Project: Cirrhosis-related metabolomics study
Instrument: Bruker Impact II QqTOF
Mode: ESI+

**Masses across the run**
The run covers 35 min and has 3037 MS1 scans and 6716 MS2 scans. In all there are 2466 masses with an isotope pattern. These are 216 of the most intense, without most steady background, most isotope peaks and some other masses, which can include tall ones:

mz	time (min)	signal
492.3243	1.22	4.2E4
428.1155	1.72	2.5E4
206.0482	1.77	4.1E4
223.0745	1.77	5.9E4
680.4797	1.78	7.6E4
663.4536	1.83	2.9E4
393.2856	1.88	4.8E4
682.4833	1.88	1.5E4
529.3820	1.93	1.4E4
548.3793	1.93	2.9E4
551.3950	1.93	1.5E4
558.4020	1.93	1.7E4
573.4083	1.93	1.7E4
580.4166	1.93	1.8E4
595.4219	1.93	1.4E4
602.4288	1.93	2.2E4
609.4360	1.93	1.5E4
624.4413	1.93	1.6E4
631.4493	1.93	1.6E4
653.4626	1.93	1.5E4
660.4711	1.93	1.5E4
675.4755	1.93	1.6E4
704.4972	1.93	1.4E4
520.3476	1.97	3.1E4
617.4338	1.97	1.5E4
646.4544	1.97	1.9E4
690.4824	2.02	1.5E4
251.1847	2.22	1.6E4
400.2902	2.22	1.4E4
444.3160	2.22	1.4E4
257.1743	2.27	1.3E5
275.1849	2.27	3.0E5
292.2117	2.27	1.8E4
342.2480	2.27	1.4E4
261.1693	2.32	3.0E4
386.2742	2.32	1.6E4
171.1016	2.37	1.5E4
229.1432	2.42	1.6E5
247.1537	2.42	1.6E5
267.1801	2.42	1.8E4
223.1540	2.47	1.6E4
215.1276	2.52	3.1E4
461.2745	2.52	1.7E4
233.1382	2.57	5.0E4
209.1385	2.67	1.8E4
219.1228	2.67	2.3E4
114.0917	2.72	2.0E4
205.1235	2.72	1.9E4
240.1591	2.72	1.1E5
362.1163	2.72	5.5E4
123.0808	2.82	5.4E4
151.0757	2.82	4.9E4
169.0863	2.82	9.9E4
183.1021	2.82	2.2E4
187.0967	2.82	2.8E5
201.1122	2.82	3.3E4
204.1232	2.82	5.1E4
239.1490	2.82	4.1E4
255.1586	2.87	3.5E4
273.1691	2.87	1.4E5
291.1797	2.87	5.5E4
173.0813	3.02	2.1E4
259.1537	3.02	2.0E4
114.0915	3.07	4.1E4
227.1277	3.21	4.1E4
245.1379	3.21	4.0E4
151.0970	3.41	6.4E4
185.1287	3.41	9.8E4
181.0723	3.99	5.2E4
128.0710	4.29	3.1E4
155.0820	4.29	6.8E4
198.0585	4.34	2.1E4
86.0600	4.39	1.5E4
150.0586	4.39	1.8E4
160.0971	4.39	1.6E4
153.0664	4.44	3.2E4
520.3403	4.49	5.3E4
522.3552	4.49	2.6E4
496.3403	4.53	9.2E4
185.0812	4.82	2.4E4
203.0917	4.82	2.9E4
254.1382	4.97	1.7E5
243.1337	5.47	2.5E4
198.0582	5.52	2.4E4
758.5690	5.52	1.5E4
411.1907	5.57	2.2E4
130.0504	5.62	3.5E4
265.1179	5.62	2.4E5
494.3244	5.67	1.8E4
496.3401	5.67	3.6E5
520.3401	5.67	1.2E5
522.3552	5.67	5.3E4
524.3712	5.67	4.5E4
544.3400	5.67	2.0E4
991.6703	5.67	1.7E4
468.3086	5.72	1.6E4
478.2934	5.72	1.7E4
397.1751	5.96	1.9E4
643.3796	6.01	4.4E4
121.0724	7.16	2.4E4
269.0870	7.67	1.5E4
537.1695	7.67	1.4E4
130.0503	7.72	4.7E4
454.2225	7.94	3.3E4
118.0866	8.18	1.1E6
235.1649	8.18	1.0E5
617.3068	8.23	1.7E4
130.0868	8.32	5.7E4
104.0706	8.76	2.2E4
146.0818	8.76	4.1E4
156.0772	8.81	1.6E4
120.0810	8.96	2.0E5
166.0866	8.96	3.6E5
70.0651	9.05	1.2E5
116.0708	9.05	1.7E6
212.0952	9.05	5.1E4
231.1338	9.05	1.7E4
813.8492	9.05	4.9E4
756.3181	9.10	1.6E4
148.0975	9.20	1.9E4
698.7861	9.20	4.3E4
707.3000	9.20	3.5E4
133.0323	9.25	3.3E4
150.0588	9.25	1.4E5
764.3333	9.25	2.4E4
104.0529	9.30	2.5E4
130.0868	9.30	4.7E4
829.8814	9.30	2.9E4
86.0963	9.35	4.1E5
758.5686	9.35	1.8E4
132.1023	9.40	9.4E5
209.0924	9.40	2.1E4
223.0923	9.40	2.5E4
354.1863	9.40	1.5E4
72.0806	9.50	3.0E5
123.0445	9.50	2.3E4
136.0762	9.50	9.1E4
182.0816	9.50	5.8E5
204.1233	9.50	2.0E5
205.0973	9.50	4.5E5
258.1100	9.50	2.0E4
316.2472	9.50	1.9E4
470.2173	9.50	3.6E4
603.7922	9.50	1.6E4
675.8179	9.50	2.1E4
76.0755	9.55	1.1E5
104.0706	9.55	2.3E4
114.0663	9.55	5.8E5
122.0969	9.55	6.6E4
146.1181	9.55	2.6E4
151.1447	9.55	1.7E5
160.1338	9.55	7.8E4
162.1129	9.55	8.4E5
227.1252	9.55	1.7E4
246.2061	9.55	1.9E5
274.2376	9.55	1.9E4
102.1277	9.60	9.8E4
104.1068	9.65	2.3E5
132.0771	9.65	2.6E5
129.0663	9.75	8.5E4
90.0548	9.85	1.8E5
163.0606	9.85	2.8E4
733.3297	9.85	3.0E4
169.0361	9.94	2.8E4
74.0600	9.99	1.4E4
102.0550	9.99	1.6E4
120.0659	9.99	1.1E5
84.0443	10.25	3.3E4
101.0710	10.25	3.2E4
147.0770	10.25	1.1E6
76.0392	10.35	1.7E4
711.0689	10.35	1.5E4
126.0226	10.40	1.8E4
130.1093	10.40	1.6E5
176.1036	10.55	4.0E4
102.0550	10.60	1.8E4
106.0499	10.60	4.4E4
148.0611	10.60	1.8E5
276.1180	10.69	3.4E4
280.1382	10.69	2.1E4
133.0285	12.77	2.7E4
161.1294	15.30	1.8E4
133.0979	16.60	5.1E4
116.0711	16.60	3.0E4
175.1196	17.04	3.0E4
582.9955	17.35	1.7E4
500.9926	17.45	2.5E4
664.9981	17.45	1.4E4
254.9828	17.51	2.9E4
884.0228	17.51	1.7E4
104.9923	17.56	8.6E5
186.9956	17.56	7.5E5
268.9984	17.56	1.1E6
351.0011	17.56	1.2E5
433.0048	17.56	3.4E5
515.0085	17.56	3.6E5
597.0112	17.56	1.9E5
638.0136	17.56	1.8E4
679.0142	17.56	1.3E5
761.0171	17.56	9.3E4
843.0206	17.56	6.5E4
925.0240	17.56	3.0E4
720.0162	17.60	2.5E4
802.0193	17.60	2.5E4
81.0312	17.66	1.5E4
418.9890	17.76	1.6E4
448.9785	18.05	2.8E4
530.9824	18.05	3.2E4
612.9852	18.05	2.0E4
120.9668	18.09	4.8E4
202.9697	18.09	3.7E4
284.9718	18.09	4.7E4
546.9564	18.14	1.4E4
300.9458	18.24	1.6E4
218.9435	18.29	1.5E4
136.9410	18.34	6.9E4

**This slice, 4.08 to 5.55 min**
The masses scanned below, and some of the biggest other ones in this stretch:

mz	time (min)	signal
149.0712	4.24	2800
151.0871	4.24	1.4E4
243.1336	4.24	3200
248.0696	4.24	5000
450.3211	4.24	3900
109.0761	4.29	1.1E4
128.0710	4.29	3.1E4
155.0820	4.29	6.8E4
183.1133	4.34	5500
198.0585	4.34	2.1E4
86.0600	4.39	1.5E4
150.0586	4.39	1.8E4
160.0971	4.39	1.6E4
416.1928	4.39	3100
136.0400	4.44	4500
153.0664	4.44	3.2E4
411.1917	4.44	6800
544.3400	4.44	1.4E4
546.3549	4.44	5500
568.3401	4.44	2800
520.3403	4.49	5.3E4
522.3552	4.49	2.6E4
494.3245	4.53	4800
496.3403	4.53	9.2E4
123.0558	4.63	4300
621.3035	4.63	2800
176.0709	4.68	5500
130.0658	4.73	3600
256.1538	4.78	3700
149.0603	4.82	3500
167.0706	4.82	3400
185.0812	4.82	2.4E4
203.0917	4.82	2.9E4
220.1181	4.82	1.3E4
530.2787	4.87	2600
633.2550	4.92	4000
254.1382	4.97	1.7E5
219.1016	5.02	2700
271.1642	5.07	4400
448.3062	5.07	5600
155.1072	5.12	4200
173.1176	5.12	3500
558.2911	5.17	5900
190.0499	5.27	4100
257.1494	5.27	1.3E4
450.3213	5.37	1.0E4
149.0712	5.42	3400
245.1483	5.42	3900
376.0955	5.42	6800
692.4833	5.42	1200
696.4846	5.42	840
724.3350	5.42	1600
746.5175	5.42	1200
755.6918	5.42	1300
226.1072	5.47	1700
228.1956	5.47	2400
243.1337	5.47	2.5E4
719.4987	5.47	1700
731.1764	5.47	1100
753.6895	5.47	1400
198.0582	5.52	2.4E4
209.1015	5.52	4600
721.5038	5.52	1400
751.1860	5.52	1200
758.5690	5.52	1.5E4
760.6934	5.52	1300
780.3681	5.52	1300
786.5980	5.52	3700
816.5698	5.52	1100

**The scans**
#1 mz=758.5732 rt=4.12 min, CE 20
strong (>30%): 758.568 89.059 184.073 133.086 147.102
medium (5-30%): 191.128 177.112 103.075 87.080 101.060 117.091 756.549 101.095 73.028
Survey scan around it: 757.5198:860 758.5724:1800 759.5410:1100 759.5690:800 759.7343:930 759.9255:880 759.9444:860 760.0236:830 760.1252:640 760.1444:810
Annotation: Ion formula probably C42H81NO8P+. (p = 0.69) The spectrum may be mixed.
Fragment ions: 758.568 C42H81NO8P+ (precursor); 191.128 C9H19O4+; 184.073 C5H15NO4P+; 147.102 C7H15O3+; 117.091 C6H13O2+; 103.075 C5H11O2+; 101.095 C6H13O+; 101.060 C5H9O2+; 87.080 C5H11O+; 73.028 C3H5O2+

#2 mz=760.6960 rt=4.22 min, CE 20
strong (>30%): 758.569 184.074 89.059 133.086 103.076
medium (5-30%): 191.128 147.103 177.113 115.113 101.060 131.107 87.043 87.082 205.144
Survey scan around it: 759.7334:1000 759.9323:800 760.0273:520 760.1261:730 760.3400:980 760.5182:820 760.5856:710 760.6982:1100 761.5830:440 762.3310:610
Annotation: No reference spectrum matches. Formula: undetermined. Fragments with one fitting formula: 89.059 C4H9O2+, 87.043 C4H7O2+. The spectrum may be mixed.

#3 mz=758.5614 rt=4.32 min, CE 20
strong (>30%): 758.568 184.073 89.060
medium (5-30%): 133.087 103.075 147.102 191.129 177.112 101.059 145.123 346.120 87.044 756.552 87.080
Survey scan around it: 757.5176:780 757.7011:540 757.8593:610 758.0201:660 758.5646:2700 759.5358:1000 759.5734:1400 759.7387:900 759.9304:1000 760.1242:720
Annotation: Ion C42H81NO8P+, likely [M+H]+ of C42H80NO8P; structure open. (p = 0.92). Class: Glycerophospholipids.
Fragment ions: 758.568 C42H81NO8P+ (precursor); 191.129 C9H19O4+; 184.073 C5H15NO4P+; 147.102 C7H15O3+; 145.123 C8H17O2+; 103.075 C5H11O2+; 101.059 C5H9O2+; 87.080 C5H11O+; 87.044 C4H7O2+

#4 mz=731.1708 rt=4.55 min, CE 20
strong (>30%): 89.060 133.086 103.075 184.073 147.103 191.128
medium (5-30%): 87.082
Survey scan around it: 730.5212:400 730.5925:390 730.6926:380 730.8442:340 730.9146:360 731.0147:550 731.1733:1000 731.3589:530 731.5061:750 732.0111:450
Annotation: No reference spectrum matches. Ranked ion formulas (unconfirmed): C30H35O21+, score 0.35. Fragments with one fitting formula: 89.060 C4H9O2+. The spectrum may be mixed.

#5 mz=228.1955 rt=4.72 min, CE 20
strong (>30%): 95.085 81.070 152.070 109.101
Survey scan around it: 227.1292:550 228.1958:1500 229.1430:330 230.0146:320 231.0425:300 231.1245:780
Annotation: Composition C13H26NO2+; not identified further. (p = 0.95).
Fragment ions: 109.101 C8H13+ (loss of C5H13NO2); 95.085 C7H11+ (loss of C6H15NO2); 81.070 C6H9+ (loss of C7H17NO2)

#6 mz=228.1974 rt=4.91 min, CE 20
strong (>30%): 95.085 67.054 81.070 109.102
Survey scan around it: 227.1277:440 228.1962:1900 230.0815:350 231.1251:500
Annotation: Composition C13H26NO2+; not identified further. This scan alone may not settle the call. (p = 0.98).
Fragment ions: 109.102 C8H13+ (loss of C5H13NO2); 95.085 C7H11+ (loss of C6H15NO2); 81.070 C6H9+ (loss of C7H17NO2); 67.054 C5H7+ (loss of C8H19NO2)

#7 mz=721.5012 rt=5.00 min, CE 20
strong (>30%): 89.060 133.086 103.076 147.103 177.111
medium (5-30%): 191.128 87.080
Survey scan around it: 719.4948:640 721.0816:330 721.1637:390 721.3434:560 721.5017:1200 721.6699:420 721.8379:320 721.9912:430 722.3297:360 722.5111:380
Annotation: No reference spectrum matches. Ranked ion formulas (unconfirmed): C38H74O10P+, score 0.39; C40H69N2O9+, score 0.17. Fragments with one fitting formula: 89.060 C4H9O2+. The spectrum may be mixed.

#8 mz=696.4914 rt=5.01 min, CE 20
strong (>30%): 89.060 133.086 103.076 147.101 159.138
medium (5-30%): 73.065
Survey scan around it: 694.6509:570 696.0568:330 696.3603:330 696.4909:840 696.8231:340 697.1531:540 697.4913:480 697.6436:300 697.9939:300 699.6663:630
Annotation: Ion formula probably C35H70NO12+. This spectrum alone may not be enough to confirm it. (p = 0.57) The spectrum may be mixed.
Fragment ions: 159.138 C9H19O2+; 147.101 C7H15O3+; 133.086 C6H13O3+; 103.076 C5H11O2+; 89.060 C4H9O2+; 73.065 C4H9O+

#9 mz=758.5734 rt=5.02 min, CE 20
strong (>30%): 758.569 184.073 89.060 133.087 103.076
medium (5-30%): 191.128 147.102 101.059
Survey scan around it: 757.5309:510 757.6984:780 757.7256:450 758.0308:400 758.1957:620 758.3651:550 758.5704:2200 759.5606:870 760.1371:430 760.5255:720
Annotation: phosphatidylcholine; PC 34:2; C42H80NO8P; [M+H]+.
Fragment ions: 758.569 C42H81NO8P+ (precursor); 191.128 C9H19O4+; 184.073 C5H15NO4P+; 147.102 C7H15O3+; 103.076 C5H11O2+; 101.059 C5H9O2+

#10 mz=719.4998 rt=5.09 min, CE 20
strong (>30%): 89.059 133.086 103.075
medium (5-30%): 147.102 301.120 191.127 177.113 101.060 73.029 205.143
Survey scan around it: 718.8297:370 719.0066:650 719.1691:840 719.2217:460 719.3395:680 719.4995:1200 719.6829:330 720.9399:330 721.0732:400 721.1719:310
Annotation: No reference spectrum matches. Formula: undetermined. Fragments with one fitting formula: 89.059 C4H9O2+, 73.029 C3H5O2+. The spectrum may be mixed.

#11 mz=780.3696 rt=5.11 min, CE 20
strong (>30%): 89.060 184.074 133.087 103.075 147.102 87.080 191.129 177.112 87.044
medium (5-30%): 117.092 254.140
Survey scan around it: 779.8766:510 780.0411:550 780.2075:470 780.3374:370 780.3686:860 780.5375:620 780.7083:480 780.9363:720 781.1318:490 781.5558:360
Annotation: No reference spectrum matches. Formula: undetermined. Fragments with one fitting formula: 89.060 C4H9O2+, 87.044 C4H7O2+. The spectrum may be mixed.

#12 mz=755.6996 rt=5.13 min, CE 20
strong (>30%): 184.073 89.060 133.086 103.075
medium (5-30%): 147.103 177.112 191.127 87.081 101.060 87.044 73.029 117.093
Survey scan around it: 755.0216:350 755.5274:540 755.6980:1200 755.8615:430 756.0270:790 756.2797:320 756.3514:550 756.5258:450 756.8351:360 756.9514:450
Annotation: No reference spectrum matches. Formula: undetermined. Fragments with one fitting formula: 89.060 C4H9O2+, 87.044 C4H7O2+, 73.029 C3H5O2+. The spectrum may be mixed.

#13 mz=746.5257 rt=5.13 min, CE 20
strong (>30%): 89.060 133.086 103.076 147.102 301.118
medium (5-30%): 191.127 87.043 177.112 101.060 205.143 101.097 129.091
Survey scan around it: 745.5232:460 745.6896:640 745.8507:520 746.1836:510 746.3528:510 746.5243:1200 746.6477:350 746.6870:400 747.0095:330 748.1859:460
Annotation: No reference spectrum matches. Ranked ion formulas (unconfirmed): C43H72NO9+, score 0.10. Fragments with one fitting formula: 89.060 C4H9O2+, 87.043 C4H7O2+. The spectrum may be mixed.

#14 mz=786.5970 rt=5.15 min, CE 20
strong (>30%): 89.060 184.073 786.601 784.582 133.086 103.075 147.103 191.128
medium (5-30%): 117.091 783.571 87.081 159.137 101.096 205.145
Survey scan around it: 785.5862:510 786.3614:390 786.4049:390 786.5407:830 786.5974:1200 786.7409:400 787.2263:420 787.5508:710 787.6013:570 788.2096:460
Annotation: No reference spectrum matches. Formula: undetermined. Fragments with one fitting formula: 89.060 C4H9O2+. The spectrum may be mixed.

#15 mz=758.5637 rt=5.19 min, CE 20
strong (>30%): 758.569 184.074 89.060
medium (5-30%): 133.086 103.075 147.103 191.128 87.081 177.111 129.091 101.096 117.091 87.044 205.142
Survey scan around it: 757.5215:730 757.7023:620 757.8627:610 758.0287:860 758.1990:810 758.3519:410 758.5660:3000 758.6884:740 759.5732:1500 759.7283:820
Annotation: Ion C42H81NO8P+, likely [M+H]+ of C42H80NO8P; structure open. (p = 0.93). Class: Glycerophospholipids.
Fragment ions: 758.569 C42H81NO8P+ (precursor); 205.142 C10H21O4+; 191.128 C9H19O4+; 184.074 C5H15NO4P+; 147.103 C7H15O3+; 129.091 C7H13O2+; 117.091 C6H13O2+; 103.075 C5H11O2+; 101.096 C6H13O+; 87.081 C5H11O+; 87.044 C4H7O2+

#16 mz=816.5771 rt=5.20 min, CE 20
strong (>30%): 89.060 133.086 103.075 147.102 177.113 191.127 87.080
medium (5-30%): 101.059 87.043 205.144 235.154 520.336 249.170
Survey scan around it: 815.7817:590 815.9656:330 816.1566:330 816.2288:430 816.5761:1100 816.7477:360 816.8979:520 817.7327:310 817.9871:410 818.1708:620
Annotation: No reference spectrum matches. Formula: undetermined. Fragments with one fitting formula: 89.060 C4H9O2+, 87.043 C4H7O2+. The spectrum may be mixed.

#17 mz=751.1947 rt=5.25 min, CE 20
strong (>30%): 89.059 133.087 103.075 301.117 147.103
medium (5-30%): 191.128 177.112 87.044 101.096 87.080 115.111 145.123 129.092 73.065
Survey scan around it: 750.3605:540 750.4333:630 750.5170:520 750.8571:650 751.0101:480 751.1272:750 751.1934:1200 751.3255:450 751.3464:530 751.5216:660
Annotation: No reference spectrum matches. Ranked ion formulas (unconfirmed): C30H39O22+, score 0.32. Fragments with one fitting formula: 89.059 C4H9O2+, 87.044 C4H7O2+. The spectrum may be mixed.

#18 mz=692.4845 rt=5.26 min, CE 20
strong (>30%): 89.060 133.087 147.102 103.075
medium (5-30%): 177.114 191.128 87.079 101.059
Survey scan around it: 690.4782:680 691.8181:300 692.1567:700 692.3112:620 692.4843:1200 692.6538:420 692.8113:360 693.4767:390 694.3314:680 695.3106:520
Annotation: Ion C32H70NO14+, likely [M+NH4]+ of C32H66O14; structure open. (p = 0.80) Class: Organooxygen compounds. The spectrum may be mixed.
Fragment ions: 191.128 C9H19O4+; 177.114 C8H17O4+; 147.102 C7H15O3+; 133.087 C6H13O3+; 103.075 C5H11O2+; 101.059 C5H9O2+; 89.060 C4H9O2+; 87.079 C5H11O+

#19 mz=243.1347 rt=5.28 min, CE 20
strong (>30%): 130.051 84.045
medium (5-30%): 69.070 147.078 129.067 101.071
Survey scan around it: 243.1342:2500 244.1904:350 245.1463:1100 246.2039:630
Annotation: Ion C11H19N2O4+, likely [M+H]+ of C11H18N2O4; structure open. (p = 0.73). Class: Carboxylic acids and derivatives.
Fragment ions: 147.078 C5H11N2O3+ (loss of C6H8O); 130.051 C5H8NO3+ (loss of C6H11NO); 129.067 C5H9N2O2+ (loss of C6H10O2); 101.071 C4H9N2O+ (loss of C7H10O3); 84.045 C4H6NO+ (loss of C7H13NO3); 69.070 C5H9+ (loss of C6H10N2O4)

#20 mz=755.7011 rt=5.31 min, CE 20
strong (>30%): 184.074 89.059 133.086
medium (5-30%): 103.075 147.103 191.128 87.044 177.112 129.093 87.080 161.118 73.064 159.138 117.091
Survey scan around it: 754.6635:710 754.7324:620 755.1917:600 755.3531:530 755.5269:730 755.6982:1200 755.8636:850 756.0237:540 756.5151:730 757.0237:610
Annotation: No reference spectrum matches. Formula: undetermined. Fragments with one fitting formula: 89.059 C4H9O2+, 87.044 C4H7O2+. The spectrum may be mixed.

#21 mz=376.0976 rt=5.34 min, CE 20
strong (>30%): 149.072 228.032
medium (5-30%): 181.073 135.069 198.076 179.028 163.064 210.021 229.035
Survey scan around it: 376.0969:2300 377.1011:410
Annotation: C17H17N3O5S, [M+H]+, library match (level 2). SMILES [nH]1c(S(=O)Cc2ncc(C(=O)O)c(OC)c2C)nc2cc(OC)ccc12.
Fragment ions: 228.032 C9H10NO4S+ from *S(=O)Cc1ncc(C(=O)O)c(OC)c1C; 198.076 C9H12NO4+ (loss of C8H6N2OS); 179.028 C8H7N2OS+ (loss of C9H11NO4); 149.072 C8H9N2O+ from *c1nc2cc(OC)ccc2[nH]1

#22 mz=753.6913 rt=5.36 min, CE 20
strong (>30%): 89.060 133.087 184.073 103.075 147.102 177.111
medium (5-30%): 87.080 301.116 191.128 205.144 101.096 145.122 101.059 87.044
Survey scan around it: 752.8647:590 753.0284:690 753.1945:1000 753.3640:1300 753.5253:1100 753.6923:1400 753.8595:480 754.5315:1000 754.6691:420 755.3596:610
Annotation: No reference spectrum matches. Formula: undetermined. Fragments with one fitting formula: 89.060 C4H9O2+, 87.044 C4H7O2+. The spectrum may be mixed.

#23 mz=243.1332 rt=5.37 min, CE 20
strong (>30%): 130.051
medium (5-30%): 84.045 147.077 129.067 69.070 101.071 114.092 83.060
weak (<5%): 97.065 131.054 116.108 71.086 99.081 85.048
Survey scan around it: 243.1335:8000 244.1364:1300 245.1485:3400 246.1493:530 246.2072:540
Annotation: Ion C11H19N2O4+, likely [M+H]+ of C11H18N2O4; structure open. (p = 0.77). Class: Carboxylic acids and derivatives.
Fragment ions: 147.077 C5H11N2O3+ (loss of C6H8O); 130.051 C5H8NO3+ (loss of C6H11NO); 129.067 C5H9N2O2+ (loss of C6H10O2); 114.092 C6H12NO+ (loss of C5H7NO3); 101.071 C4H9N2O+ (loss of C7H10O3); 97.065 C6H9O+ (loss of C5H10N2O3); 84.045 C4H6NO+ (loss of C7H13NO3); 83.060 C4H7N2+ (loss of C7H12O4); 69.070 C5H9+ (loss of C6H10N2O4)

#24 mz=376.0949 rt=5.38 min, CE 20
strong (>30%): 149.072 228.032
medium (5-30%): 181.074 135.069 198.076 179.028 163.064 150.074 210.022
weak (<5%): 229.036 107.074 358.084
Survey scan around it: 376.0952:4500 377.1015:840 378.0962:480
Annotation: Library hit: OC(=O)c1cnc(CS(=O)c2nc3cc(OC)ccc3[nH]2)c(C)c1OC; C17H17N3O5S; [M+H]+.
Fragment ions: 358.084 C17H16N3O4S+ (loss of H2O); 210.022 C9H8NO3S+ (loss of C8H10N2O2); 198.076 C9H12NO4+ (loss of C8H6N2OS); 179.028 C8H7N2OS+ (loss of C9H11NO4); 149.072 C8H9N2O+ from *c1nc2cc(OC)ccc2[nH]1

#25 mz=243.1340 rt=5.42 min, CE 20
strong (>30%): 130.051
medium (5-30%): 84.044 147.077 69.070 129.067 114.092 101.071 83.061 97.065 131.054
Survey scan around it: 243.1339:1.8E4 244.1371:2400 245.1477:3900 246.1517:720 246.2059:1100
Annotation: Ion C11H19N2O4+, likely [M+H]+ of C11H18N2O4; structure open. (p = 0.74).
Fragment ions: 147.077 C5H11N2O3+ (loss of C6H8O); 130.051 C5H8NO3+ (loss of C6H11NO); 129.067 C5H9N2O2+ (loss of C6H10O2); 114.092 C6H12NO+ (loss of C5H7NO3); 101.071 C4H9N2O+ (loss of C7H10O3); 97.065 C6H9O+ (loss of C5H10N2O3); 84.044 C4H6NO+ (loss of C7H13NO3); 83.061 C4H7N2+ (loss of C7H12O4); 69.070 C5H9+ (loss of C6H10N2O4)

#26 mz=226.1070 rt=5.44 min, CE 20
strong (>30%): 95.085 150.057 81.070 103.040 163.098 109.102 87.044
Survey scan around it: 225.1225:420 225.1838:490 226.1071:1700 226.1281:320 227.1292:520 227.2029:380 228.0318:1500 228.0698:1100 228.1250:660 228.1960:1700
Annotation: Ion formula probably C11H16NO4+. (p = 0.50).
Fragment ions: 150.057 C8H8NO2+ (loss of C3H8O2); 109.102 C8H13+ (loss of C3H3NO4); 103.040 C4H7O3+ (loss of C7H9NO); 95.085 C7H11+ (loss of C4H5NO4); 87.044 C4H7O2+ (loss of C7H9NO2); 81.070 C6H9+ (loss of C5H7NO4)

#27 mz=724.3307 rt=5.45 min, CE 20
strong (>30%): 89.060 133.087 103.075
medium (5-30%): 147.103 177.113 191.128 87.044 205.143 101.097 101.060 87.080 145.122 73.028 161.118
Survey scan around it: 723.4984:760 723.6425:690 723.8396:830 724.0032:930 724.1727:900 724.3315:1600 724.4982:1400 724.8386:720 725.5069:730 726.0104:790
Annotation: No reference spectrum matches. Ranked ion formulas (unconfirmed): C39H50NO12+, score 0.08. Fragments with one fitting formula: 89.060 C4H9O2+, 87.044 C4H7O2+, 73.028 C3H5O2+. The spectrum may be mixed.

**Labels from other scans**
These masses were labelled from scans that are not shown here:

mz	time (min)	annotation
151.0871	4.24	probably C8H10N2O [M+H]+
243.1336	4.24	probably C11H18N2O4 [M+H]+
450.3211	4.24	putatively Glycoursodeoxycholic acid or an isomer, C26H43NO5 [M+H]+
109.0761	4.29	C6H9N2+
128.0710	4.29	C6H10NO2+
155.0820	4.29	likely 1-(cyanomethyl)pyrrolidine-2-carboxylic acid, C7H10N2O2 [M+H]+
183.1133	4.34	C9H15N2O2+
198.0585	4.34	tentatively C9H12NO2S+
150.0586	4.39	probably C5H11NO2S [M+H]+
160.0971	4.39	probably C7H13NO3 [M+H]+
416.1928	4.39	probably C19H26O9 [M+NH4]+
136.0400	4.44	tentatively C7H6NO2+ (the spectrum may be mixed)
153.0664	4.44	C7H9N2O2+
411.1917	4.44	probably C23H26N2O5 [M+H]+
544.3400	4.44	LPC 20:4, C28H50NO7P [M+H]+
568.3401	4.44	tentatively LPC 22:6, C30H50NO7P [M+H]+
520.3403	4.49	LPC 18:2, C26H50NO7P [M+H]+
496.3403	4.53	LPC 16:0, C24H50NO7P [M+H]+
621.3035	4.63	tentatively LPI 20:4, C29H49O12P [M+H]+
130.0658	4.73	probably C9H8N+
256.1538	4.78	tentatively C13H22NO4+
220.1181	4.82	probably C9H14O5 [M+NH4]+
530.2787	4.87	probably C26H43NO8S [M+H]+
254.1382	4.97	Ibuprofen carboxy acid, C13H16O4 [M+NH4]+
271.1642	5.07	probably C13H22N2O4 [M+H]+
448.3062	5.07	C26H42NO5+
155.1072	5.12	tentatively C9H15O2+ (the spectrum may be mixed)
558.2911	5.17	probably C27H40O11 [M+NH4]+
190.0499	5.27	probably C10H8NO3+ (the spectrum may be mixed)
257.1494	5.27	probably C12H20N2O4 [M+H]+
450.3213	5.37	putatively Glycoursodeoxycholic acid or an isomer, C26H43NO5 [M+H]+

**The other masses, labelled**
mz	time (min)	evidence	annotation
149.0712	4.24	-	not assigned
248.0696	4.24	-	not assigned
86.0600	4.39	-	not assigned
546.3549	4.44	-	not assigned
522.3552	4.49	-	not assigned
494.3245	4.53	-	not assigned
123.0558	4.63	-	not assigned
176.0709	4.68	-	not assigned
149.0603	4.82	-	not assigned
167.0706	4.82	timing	probably [M+H-2H2O]+ of the molecule that gives 220.1181 (C9H14O5)
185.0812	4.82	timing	probably [M+H-H2O]+ of the molecule that gives 220.1181 (C9H14O5)
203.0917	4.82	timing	probably [M+H]+ of the molecule that gives 220.1181 (C9H14O5)
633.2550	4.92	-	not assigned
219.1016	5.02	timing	probably [M+H-H2O]+ of the molecule that gives 254.1382 (Ibuprofen carboxy acid)
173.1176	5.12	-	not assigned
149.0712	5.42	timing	probably an in-source fragment of the molecule that gives 376.0955 (C17H17N3O5S)
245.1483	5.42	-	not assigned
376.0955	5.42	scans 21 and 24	putatively COc1ccc2[nH]c(S(=O)Cc3ncc(C(=O)O)c(OC)c3C)nc2c1, C17H17N3O5S [M+H]+
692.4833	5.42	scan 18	probably C32H66O14 [M+NH4]+ (the spectrum may be mixed)
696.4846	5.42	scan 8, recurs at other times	tentatively C35H70NO12+ (the spectrum may be mixed) (perhaps background, or a peak's tail)
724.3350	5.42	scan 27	not assigned
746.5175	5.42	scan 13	not assigned
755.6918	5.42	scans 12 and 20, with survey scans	probably an isotope peak of 755.0285
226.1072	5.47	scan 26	tentatively C11H16NO4+
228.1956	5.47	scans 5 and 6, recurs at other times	C13H26NO2+ (perhaps background, or a peak's tail)
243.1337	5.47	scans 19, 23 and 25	probably C11H18N2O4 [M+H]+
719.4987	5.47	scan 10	not assigned
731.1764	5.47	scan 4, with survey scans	probably an isotope peak of 730.8416
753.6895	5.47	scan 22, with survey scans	probably an isotope peak of 753.0256
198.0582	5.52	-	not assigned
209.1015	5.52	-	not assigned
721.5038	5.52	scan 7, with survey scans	probably an isotope peak of 721.1706
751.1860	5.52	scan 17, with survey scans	probably an isotope peak of 750.8572
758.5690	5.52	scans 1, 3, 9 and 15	PC 34:2, C42H80NO8P [M+H]+
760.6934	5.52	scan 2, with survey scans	probably an isotope peak of 760.0356
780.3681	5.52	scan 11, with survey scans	probably an isotope peak of 779.6943
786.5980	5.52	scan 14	not assigned
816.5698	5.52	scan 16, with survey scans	probably an isotope peak of 816.2410

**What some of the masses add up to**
- At 4.82 min, 4 masses probably come from one molecule, C9H14O5: 220.1181 [M+NH4]+, 203.0917 [M+H]+, 185.0812 [M+H-H2O]+ and 167.0706 [M+H-2H2O]+.
- At 4.97 min, 2 masses probably come from one molecule, Ibuprofen carboxy acid (C13H16O4): 254.1382 [M+NH4]+ and 219.1016 [M+H-H2O]+.
- At 5.42 min, 2 masses probably come from one molecule, putatively COc1ccc2[nH]c(S(=O)Cc3ncc(C(=O)O)c(OC)c3C)nc2c1 (C17H17N3O5S): 376.0955 [M+H]+ and 149.0712 fragment.